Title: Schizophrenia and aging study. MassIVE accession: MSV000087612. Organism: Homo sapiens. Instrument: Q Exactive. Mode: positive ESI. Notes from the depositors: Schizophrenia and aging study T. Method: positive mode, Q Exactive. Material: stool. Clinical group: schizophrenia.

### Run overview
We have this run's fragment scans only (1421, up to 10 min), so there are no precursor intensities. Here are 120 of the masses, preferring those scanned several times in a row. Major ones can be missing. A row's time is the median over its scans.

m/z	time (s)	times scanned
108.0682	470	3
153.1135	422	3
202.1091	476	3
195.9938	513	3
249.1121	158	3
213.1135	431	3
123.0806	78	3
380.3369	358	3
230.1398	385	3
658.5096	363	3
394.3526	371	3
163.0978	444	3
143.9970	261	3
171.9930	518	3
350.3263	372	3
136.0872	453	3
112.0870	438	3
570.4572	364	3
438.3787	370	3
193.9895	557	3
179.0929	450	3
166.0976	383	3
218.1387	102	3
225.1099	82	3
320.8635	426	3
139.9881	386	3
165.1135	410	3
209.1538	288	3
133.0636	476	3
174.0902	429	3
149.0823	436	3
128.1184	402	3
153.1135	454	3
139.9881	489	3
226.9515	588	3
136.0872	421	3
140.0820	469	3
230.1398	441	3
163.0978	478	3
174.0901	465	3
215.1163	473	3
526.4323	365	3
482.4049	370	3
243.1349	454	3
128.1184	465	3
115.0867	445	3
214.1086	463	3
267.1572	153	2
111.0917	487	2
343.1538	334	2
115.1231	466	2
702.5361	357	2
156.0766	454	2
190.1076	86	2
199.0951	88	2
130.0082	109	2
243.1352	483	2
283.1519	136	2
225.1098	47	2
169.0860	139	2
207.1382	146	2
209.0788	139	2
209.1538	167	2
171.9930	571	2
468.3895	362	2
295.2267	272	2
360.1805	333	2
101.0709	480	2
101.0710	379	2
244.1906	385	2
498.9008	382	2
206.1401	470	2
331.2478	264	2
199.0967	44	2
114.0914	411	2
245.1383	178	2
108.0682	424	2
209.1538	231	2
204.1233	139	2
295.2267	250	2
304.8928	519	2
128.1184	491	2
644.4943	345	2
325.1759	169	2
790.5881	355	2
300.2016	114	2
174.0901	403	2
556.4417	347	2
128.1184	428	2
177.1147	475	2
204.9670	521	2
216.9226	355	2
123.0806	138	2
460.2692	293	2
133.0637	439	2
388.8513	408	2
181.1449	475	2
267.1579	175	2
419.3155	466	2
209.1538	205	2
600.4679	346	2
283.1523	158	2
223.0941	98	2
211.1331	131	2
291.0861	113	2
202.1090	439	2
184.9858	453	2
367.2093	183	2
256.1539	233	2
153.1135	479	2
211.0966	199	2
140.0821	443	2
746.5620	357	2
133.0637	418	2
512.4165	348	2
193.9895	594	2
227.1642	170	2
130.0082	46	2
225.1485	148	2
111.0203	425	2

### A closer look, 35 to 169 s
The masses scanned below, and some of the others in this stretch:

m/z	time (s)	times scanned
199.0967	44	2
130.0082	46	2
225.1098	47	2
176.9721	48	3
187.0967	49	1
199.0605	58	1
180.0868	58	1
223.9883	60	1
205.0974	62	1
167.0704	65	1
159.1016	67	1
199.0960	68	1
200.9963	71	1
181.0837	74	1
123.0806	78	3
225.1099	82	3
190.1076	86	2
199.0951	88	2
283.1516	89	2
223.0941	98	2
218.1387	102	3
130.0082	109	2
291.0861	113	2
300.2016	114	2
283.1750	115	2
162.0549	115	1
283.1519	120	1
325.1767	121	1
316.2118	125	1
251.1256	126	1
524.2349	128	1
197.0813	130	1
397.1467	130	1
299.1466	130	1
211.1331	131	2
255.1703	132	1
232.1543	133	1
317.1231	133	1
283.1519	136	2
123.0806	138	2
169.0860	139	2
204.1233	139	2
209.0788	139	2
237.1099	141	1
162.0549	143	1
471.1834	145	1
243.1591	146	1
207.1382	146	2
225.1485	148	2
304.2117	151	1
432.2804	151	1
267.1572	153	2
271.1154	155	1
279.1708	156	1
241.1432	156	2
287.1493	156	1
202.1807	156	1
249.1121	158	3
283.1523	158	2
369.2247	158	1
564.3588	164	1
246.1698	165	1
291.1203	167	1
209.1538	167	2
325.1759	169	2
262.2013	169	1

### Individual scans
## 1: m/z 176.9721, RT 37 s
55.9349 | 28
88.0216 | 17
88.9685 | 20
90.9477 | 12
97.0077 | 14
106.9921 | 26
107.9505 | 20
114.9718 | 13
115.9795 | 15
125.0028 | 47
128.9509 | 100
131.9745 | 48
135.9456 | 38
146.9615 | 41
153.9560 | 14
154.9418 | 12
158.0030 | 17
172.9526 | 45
Likely inorganic or metal-containing ion. Confidence 0.80.

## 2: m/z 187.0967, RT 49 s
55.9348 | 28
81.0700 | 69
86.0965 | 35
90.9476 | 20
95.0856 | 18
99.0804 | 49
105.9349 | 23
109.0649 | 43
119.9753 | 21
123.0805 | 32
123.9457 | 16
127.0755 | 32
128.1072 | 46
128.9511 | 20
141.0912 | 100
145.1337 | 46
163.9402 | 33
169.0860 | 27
Mass differences fit H2O to 169.0860, CH2O2 to 141.0912, C2H4O2 to 127.0755, CH2O2 + H2O to 123.0805. Low-mass fragments fit 169.0860 C9H13O3+, 141.0912 C8H13O2+, 127.0755 C7H11O2+, 123.0805 C8H11O+, 109.0649 C7H9O+, 99.0804 C6H11O+, 95.0856 C7H11+, 81.0700 C6H9+.

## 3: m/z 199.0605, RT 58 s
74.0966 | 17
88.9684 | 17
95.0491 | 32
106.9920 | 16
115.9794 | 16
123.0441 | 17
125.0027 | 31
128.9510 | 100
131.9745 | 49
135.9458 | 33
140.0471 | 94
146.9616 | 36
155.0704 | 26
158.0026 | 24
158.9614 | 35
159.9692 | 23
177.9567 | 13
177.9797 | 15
Ion C9H11O5+, likely [M+H]+ of C9H10O5; structure open. Much of the strong signal is not assigned to this ion.

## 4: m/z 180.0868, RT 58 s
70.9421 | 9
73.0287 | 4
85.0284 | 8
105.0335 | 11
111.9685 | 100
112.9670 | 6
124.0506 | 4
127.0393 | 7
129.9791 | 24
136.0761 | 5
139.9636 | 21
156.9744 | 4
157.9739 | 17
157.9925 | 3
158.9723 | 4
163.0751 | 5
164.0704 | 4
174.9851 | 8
Tentative composition C6H14NO5+. The call may need more than this one scan. Much of the strong signal is not assigned to this ion.

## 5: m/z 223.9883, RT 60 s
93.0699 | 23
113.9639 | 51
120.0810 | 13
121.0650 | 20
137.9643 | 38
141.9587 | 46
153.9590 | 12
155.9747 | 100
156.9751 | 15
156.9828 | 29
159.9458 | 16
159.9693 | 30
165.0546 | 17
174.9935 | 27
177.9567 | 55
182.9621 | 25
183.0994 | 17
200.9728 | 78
Likely inorganic or metal-containing ion. Confidence 0.80.

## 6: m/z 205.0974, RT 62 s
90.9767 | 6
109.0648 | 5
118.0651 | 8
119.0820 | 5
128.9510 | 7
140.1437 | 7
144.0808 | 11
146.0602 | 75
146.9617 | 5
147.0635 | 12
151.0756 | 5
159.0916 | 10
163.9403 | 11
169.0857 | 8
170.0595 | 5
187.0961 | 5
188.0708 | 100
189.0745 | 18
Likely Tryptophan, NC(Cc1c[nH]c2ccccc12)C(=O)O (C11H12N2O2, [M+H]+). Confidence 0.82. Class: Indoles and derivatives.
Peak assignments:
  188.0708 C11H10NO2+ (loss of NH3)
  170.0595 C11H8NO+ (loss of H2O + NH3)
  159.0916 C10H11N2+ tryptophan immonium
  151.0756 C9H11O2+ (loss of C2H2N2)
  146.0602 C9H8NO+ (loss of C2H5NO)
  144.0808 C10H10N+ (loss of CH3NO2)
  118.0651 C8H8N+ (loss of C3H5NO2)
  109.0648 C7H9O+ (loss of C4H4N2O)
Possible structures for C11H12N2O2 [M+H]+ (probability):
  82% Tryptophan, NC(Cc1c[nH]c2ccccc12)C(=O)O
  18% none of these

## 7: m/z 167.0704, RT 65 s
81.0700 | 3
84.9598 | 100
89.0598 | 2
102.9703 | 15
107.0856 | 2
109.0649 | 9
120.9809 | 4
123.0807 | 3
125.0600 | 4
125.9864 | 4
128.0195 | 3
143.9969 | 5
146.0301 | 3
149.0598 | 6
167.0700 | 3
Ion C9H11O3+, likely [M+H]+ of C9H10O3; structure open. Much of the strong signal is not assigned to this ion.

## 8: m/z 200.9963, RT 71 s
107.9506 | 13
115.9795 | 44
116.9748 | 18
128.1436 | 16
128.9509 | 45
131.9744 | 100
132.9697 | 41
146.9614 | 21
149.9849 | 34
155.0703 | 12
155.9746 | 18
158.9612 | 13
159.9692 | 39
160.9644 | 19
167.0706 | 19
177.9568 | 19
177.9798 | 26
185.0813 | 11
Likely inorganic or metal-containing ion. Confidence 0.80.

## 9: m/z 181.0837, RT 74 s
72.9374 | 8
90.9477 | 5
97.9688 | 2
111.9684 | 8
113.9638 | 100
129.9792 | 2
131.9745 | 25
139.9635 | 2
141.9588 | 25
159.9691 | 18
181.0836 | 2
Likely inorganic or metal-containing ion. Confidence 0.80.

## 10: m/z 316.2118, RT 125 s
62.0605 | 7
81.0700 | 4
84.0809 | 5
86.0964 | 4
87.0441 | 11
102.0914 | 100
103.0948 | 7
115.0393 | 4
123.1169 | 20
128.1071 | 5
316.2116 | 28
Ion C16H30NO5+, likely [M+H]+ of C16H29NO5; structure open. Confidence 0.89.
Peak assignments:
  316.2116 C16H30NO5+ (precursor)
  128.1071 C7H14NO+
  123.1169 C9H15+
  115.0393 C5H7O3+
  102.0914 C5H12NO+
  87.0441 C4H7O2+
  86.0964 C5H12N+
  84.0809 C5H10N+
  81.0700 C6H9+
  62.0605 C2H8NO+
Possible structures for C16H29NO5 [M+H]+ (probability):
  11% COC(=O)CCC(=O)OCCN1C(C)(C)CC(O)CC1(C)C
  3% CC1(C)CC(OC(=O)CCCC(=O)O)CC(C)(C)N1CCO (in silico)
  3% COC(=O)CCC(=O)OC1CC(C)(C)N(CCO)C(C)(C)C1 (in silico)
  83% none of these

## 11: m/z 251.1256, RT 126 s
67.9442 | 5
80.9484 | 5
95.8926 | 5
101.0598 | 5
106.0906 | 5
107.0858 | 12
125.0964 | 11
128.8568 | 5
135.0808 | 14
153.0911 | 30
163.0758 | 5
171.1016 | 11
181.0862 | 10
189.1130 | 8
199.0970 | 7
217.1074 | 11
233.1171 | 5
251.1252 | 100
Tentative composition C12H20NaO4+. A better scan would help confirm this. Confidence 0.71.
Peak assignments:
  251.1252 C12H20NaO4+ (precursor)
  199.0970 C10H15O4+ (loss of C2H5Na)
  189.1130 C9H17O4+ (loss of C3H3Na)
  181.0862 C10H13O3+
  171.1016 C9H15O3+ (loss of C3H5NaO)
  163.0758 C10H11O2+
  153.0911 C9H13O2+ (loss of C3H7NaO2)
  135.0808 C9H11O+
  125.0964 C8H13O+
  107.0858 C8H11+
  101.0598 C5H9O2+

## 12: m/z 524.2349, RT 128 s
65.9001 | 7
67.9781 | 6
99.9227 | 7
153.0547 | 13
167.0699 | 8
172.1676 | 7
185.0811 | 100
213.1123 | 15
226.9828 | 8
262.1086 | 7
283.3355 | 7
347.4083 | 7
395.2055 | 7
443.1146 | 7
Ion C22H38NO13+, likely [M+NH4]+ of C22H34O13; structure open. Confidence 0.87. Class: Organooxygen compounds. A better scan would help confirm this.
Peak assignments:
  395.2055 C21H31O7+
  213.1123 C11H17O4+
  185.0811 C9H13O4+
  167.0699 C9H11O3+
  153.0547 C8H9O3+

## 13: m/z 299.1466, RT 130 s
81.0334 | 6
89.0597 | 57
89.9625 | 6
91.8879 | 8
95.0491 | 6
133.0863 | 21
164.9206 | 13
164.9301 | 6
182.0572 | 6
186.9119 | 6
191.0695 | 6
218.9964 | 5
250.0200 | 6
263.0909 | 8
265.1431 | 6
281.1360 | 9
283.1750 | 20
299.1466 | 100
Mass differences fit H2O to 281.1360. Low-mass fragments fit 133.0863 C6H13O3+, 95.0491 C6H7O+, 89.0597 C4H9O2+, 81.0334 C5H5O+. Often a marker: 133.0863 (polyethylene glycol unit), 89.0597 (polyethylene glycol unit); isomers are possible.

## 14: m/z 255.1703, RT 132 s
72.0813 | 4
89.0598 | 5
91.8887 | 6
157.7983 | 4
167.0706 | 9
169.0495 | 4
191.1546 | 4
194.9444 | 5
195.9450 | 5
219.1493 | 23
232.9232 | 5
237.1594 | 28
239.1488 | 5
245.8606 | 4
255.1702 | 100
Ion C13H23N2O3+, likely [M+H]+ of C13H22N2O3; structure open. Confidence 0.71.
Peak assignments:
  255.1702 C13H23N2O3+ (precursor)
  237.1594 C13H21N2O2+ (loss of H2O)
  219.1493 C13H19N2O+ (loss of 2 H2O)
  191.1546 C12H19N2+ (loss of CH2O2 + H2O)
  167.0706 C9H11O3+ (loss of C4H12N2)
  72.0813 C4H10N+

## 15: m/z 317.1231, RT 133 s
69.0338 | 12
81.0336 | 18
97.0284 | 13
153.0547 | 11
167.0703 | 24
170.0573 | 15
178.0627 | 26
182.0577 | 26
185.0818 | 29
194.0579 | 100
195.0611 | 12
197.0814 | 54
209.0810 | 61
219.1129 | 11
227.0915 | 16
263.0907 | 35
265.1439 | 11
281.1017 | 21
Mass differences fit 2 H2O to 281.1017, 3 H2O to 263.0907, C5H8O4 to 185.0818. Low-mass fragments fit 153.0547 C8H9O3+, 97.0284 C5H5O2+, 81.0336 C5H5O+, 69.0338 C4H5O+.

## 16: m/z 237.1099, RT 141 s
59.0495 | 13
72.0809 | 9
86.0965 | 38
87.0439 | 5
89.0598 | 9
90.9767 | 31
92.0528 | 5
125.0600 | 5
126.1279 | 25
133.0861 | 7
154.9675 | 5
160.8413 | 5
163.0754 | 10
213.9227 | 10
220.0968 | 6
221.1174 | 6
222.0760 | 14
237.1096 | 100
Low-mass fragments fit 133.0861 C6H13O3+, 125.0600 C7H9O2+, 89.0598 C4H9O2+, 87.0439 C4H7O2+, 86.0965 C5H12N+, 72.0809 C4H10N+, 59.0495 C3H7O+. Often a marker: 133.0861 (polyethylene glycol unit), 89.0598 (polyethylene glycol unit), 86.0965 (leucine or isoleucine immonium); isomers are possible.

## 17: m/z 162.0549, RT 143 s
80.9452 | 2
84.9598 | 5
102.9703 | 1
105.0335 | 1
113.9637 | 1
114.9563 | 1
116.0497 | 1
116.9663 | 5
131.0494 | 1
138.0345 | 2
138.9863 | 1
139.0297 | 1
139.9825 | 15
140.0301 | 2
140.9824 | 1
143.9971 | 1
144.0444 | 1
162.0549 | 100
Reads as magnesium adduct ion (MgC3H12N3OS+). Confidence 0.56.

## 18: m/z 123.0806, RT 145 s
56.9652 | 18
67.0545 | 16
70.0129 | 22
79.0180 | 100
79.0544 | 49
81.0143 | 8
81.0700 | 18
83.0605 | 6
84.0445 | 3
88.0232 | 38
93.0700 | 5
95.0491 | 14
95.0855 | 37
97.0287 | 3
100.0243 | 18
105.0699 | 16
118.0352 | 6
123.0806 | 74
Ion C8H11O+, likely [M+H]+ of C8H10O; structure open. Confidence 0.86.
Peak assignments:
  123.0806 C8H11O+ (precursor)
  105.0699 C8H9+ (loss of H2O)
  95.0855 C7H11+ (loss of CO)
  95.0491 C6H7O+ (loss of C2H4)
  93.0700 C7H9+ (loss of CH2O)
  81.0700 C6H9+ (loss of C2H2O)
  79.0544 C6H7+ (loss of C2H4O)
  79.0180 C5H3O+ (loss of C3H8)
  67.0545 C5H7+ (loss of C3H4O)

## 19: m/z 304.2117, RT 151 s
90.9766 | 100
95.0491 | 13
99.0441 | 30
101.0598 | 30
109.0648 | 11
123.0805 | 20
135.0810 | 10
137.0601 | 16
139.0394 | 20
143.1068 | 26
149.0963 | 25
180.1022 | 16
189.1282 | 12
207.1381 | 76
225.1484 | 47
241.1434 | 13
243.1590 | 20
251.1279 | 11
Ion C15H30NO5+, likely [M+NH4]+ of C15H26O5; structure open. A better scan would help confirm this. Confidence 0.76.
Peak assignments:
  243.1590 C13H23O4+ (loss of C2H7NO)
  241.1434 C13H21O4+
  225.1484 C13H21O3+
  207.1381 C13H19O2+
  189.1282 C13H17O+
  149.0963 C10H13O+
  143.1068 C8H15O2+
  139.0394 C7H7O3+
  137.0601 C8H9O2+
  135.0810 C9H11O+
  123.0805 C8H11O+
  109.0648 C7H9O+
  101.0598 C5H9O2+
  99.0441 C5H7O2+
  95.0491 C6H7O+

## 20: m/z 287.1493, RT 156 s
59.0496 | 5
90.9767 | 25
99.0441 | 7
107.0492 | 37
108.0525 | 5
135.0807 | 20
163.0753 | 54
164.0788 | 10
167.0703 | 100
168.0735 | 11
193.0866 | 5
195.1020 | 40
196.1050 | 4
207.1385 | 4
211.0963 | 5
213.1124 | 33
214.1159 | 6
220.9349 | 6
Ion C14H23O6+, likely [M+H]+ of C14H22O6; structure open. Confidence 0.85.
Peak assignments:
  213.1124 C11H17O4+ (loss of C3H6O2)
  211.0963 C11H15O4+ (loss of C3H8O2)
  195.1020 C11H15O3+ (loss of C3H8O3)
  193.0866 C11H13O3+
  167.0703 C9H11O3+
  135.0807 C9H11O+
  107.0492 C7H7O+
  99.0441 C5H7O2+
  59.0496 C3H7O+
Possible structures for C14H22O6 [M+H]+ (probability):
  13% COc1cc(CCCO)cc(OC)c1OC(CO)CO
  87% none of these

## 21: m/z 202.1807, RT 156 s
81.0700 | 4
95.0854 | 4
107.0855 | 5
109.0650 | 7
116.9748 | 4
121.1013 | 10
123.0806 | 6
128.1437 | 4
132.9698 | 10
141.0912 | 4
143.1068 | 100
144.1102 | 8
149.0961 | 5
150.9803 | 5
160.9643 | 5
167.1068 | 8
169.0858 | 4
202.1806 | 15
Ion C11H24NO2+, likely [M]+ of C11H24NO2; structure open. Confidence 0.75. Class: Organonitrogen compounds.
Peak assignments:
  202.1806 C11H24NO2+ (precursor)
  143.1068 C8H15O2+ (loss of C3H9N)
  128.1437 C8H18N+ (loss of C3H6O2)
  121.1013 C9H13+
  109.0650 C7H9O+
  107.0855 C8H11+
  81.0700 C6H9+
Possible structures for C11H24NO2 [M]+ (probability):
  18% Hexanoylcholine, CCCCCC(=O)OCC[N+](C)(C)C
  4% 2-(2,3-dimethylbutanoyloxy)ethyl-trimethylazanium, CC(C)C(C)C(=O)OCC[N+](C)(C)C
  78% none of these

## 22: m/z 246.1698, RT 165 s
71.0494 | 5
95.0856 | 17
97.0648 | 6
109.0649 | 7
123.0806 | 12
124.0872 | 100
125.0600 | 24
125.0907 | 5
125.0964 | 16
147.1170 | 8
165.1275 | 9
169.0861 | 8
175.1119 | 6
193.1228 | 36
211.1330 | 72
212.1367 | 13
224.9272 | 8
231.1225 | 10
Ion C12H24NO4+, likely [M+NH4]+ of C12H20O4; structure open. Confidence 0.98.
Peak assignments:
  211.1330 C12H19O3+ (loss of H2O + NH3)
  193.1228 C12H17O2+ (loss of 2 H2O + NH3)
  175.1119 C12H15O+
  169.0861 C9H13O3+
  165.1275 C11H17O+
  147.1170 C11H15+
  125.0964 C8H13O+
  125.0600 C7H9O2+
  123.0806 C8H11O+
  109.0649 C7H9O+
  97.0648 C6H9O+
  95.0856 C7H11+
  71.0494 C4H7O+

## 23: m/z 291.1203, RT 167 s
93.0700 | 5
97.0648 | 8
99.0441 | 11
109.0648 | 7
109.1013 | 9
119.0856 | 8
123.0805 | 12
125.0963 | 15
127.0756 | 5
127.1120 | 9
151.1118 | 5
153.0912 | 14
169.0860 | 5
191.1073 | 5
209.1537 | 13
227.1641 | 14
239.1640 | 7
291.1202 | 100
Tentative composition C14H20NaO5+. Confidence 0.56.
Peak assignments:
  291.1202 C14H20NaO5+ (precursor)
  191.1073 C12H15O2+
  169.0860 C9H13O3+
  153.0912 C9H13O2+
  151.1118 C10H15O+
  127.1120 C8H15O+
  127.0756 C7H11O2+
  125.0963 C8H13O+
  123.0805 C8H11O+
  119.0856 C9H11+
  109.1013 C8H13+
  109.0648 C7H9O+
  99.0441 C5H7O2+
  97.0648 C6H9O+
  93.0700 C7H9+
Possible structures for C14H20O5 [M+Na]+ (probability):
  10% CCCCCc1oc(CCC(=O)O)c(C(=O)O)c1C
  3% CCCC(=O)C1C(=O)CC(C)(C)C(C(=O)OC)C1=O
  87% none of these

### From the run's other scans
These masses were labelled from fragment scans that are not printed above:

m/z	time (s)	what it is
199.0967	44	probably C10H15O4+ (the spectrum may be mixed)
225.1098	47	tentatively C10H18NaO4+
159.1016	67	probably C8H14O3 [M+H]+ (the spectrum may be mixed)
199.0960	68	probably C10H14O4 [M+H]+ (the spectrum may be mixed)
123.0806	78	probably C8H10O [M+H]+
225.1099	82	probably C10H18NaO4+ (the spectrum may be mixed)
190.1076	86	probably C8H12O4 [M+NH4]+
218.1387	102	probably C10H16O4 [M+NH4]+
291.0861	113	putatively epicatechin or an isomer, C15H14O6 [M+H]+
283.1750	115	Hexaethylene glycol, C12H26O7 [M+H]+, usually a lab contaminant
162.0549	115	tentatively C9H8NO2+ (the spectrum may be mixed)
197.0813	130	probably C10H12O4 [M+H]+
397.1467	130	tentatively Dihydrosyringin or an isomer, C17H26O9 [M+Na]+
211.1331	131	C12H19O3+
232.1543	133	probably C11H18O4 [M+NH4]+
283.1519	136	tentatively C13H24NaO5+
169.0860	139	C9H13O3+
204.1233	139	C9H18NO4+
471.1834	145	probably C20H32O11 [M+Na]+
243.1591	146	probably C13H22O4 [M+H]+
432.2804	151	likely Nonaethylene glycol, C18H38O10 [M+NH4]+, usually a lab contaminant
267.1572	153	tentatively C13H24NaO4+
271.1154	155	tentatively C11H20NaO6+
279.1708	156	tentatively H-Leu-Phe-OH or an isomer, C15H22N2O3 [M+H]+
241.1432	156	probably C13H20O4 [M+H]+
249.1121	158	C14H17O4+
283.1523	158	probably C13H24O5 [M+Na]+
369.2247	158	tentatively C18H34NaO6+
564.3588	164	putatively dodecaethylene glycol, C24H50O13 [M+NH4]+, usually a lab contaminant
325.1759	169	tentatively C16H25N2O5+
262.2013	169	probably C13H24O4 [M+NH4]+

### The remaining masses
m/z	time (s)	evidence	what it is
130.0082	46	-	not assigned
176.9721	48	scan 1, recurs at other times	probably an inorganic or metal-containing ion (perhaps background, or a peak's tail)
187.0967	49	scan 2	not assigned
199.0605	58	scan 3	probably C9H10O5 [M+H]+ (the spectrum may be mixed)
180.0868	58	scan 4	tentatively C6H14NO5+ (the spectrum may be mixed)
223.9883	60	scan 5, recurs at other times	probably an inorganic or metal-containing ion (perhaps background, or a peak's tail)
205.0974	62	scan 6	likely Tryptophan, C11H12N2O2 [M+H]+
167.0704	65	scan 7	probably C9H10O3 [M+H]+ (the spectrum may be mixed)
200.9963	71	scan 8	probably an inorganic or metal-containing ion
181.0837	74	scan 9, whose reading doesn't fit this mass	not assigned
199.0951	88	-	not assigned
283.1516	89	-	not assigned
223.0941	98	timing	probably [M+Na]+ of the molecule that gives 218.1387 (C10H16O4)
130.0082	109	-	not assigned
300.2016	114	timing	probably [M+NH4]+ of the molecule that gives 283.1750 (Hexaethylene glycol), usually a lab contaminant
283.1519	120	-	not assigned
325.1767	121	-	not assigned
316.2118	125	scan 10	probably C16H29NO5 [M+H]+
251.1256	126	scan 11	tentatively C12H20NaO4+
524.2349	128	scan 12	probably C22H34O13 [M+NH4]+
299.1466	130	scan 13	not assigned
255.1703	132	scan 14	probably C13H22N2O3 [M+H]+
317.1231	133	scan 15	not assigned
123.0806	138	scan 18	probably C8H10O [M+H]+
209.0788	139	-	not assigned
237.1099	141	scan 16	not assigned
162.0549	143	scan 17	probably a magnesium adduct ion
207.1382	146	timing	probably [M+H-2H2O]+ of the molecule that gives 243.1591 (C13H22O4)
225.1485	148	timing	probably [M+H-H2O]+ of the molecule that gives 243.1591 (C13H22O4)
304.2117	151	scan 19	probably C15H26O5 [M+NH4]+
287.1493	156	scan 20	probably C14H22O6 [M+H]+
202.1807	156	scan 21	probably C11H24NO2 [M]+
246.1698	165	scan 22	probably C12H20O4 [M+NH4]+
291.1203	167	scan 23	tentatively C14H20NaO5+
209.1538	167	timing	probably [M+H-2H2O]+ of the molecule that gives 262.2013 (C13H24O4)

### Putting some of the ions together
- At 102 s, 2 masses probably come from one molecule, C10H16O4: 218.1387 [M+NH4]+ and 223.0941 [M+Na]+.
- At 115 s, 2 masses probably come from one molecule, Hexaethylene glycol (C12H26O7), usually a lab contaminant: 283.1750 [M+H]+ and 300.2016 [M+NH4]+.
- At 146 s, 3 masses probably come from one molecule, C13H22O4: 243.1591 [M+H]+, 225.1485 [M+H-H2O]+ and 207.1382 [M+H-2H2O]+.
- At 169 s, 2 masses probably come from one molecule, C13H24O4: 262.2013 [M+NH4]+ and 209.1538 [M+H-2H2O]+.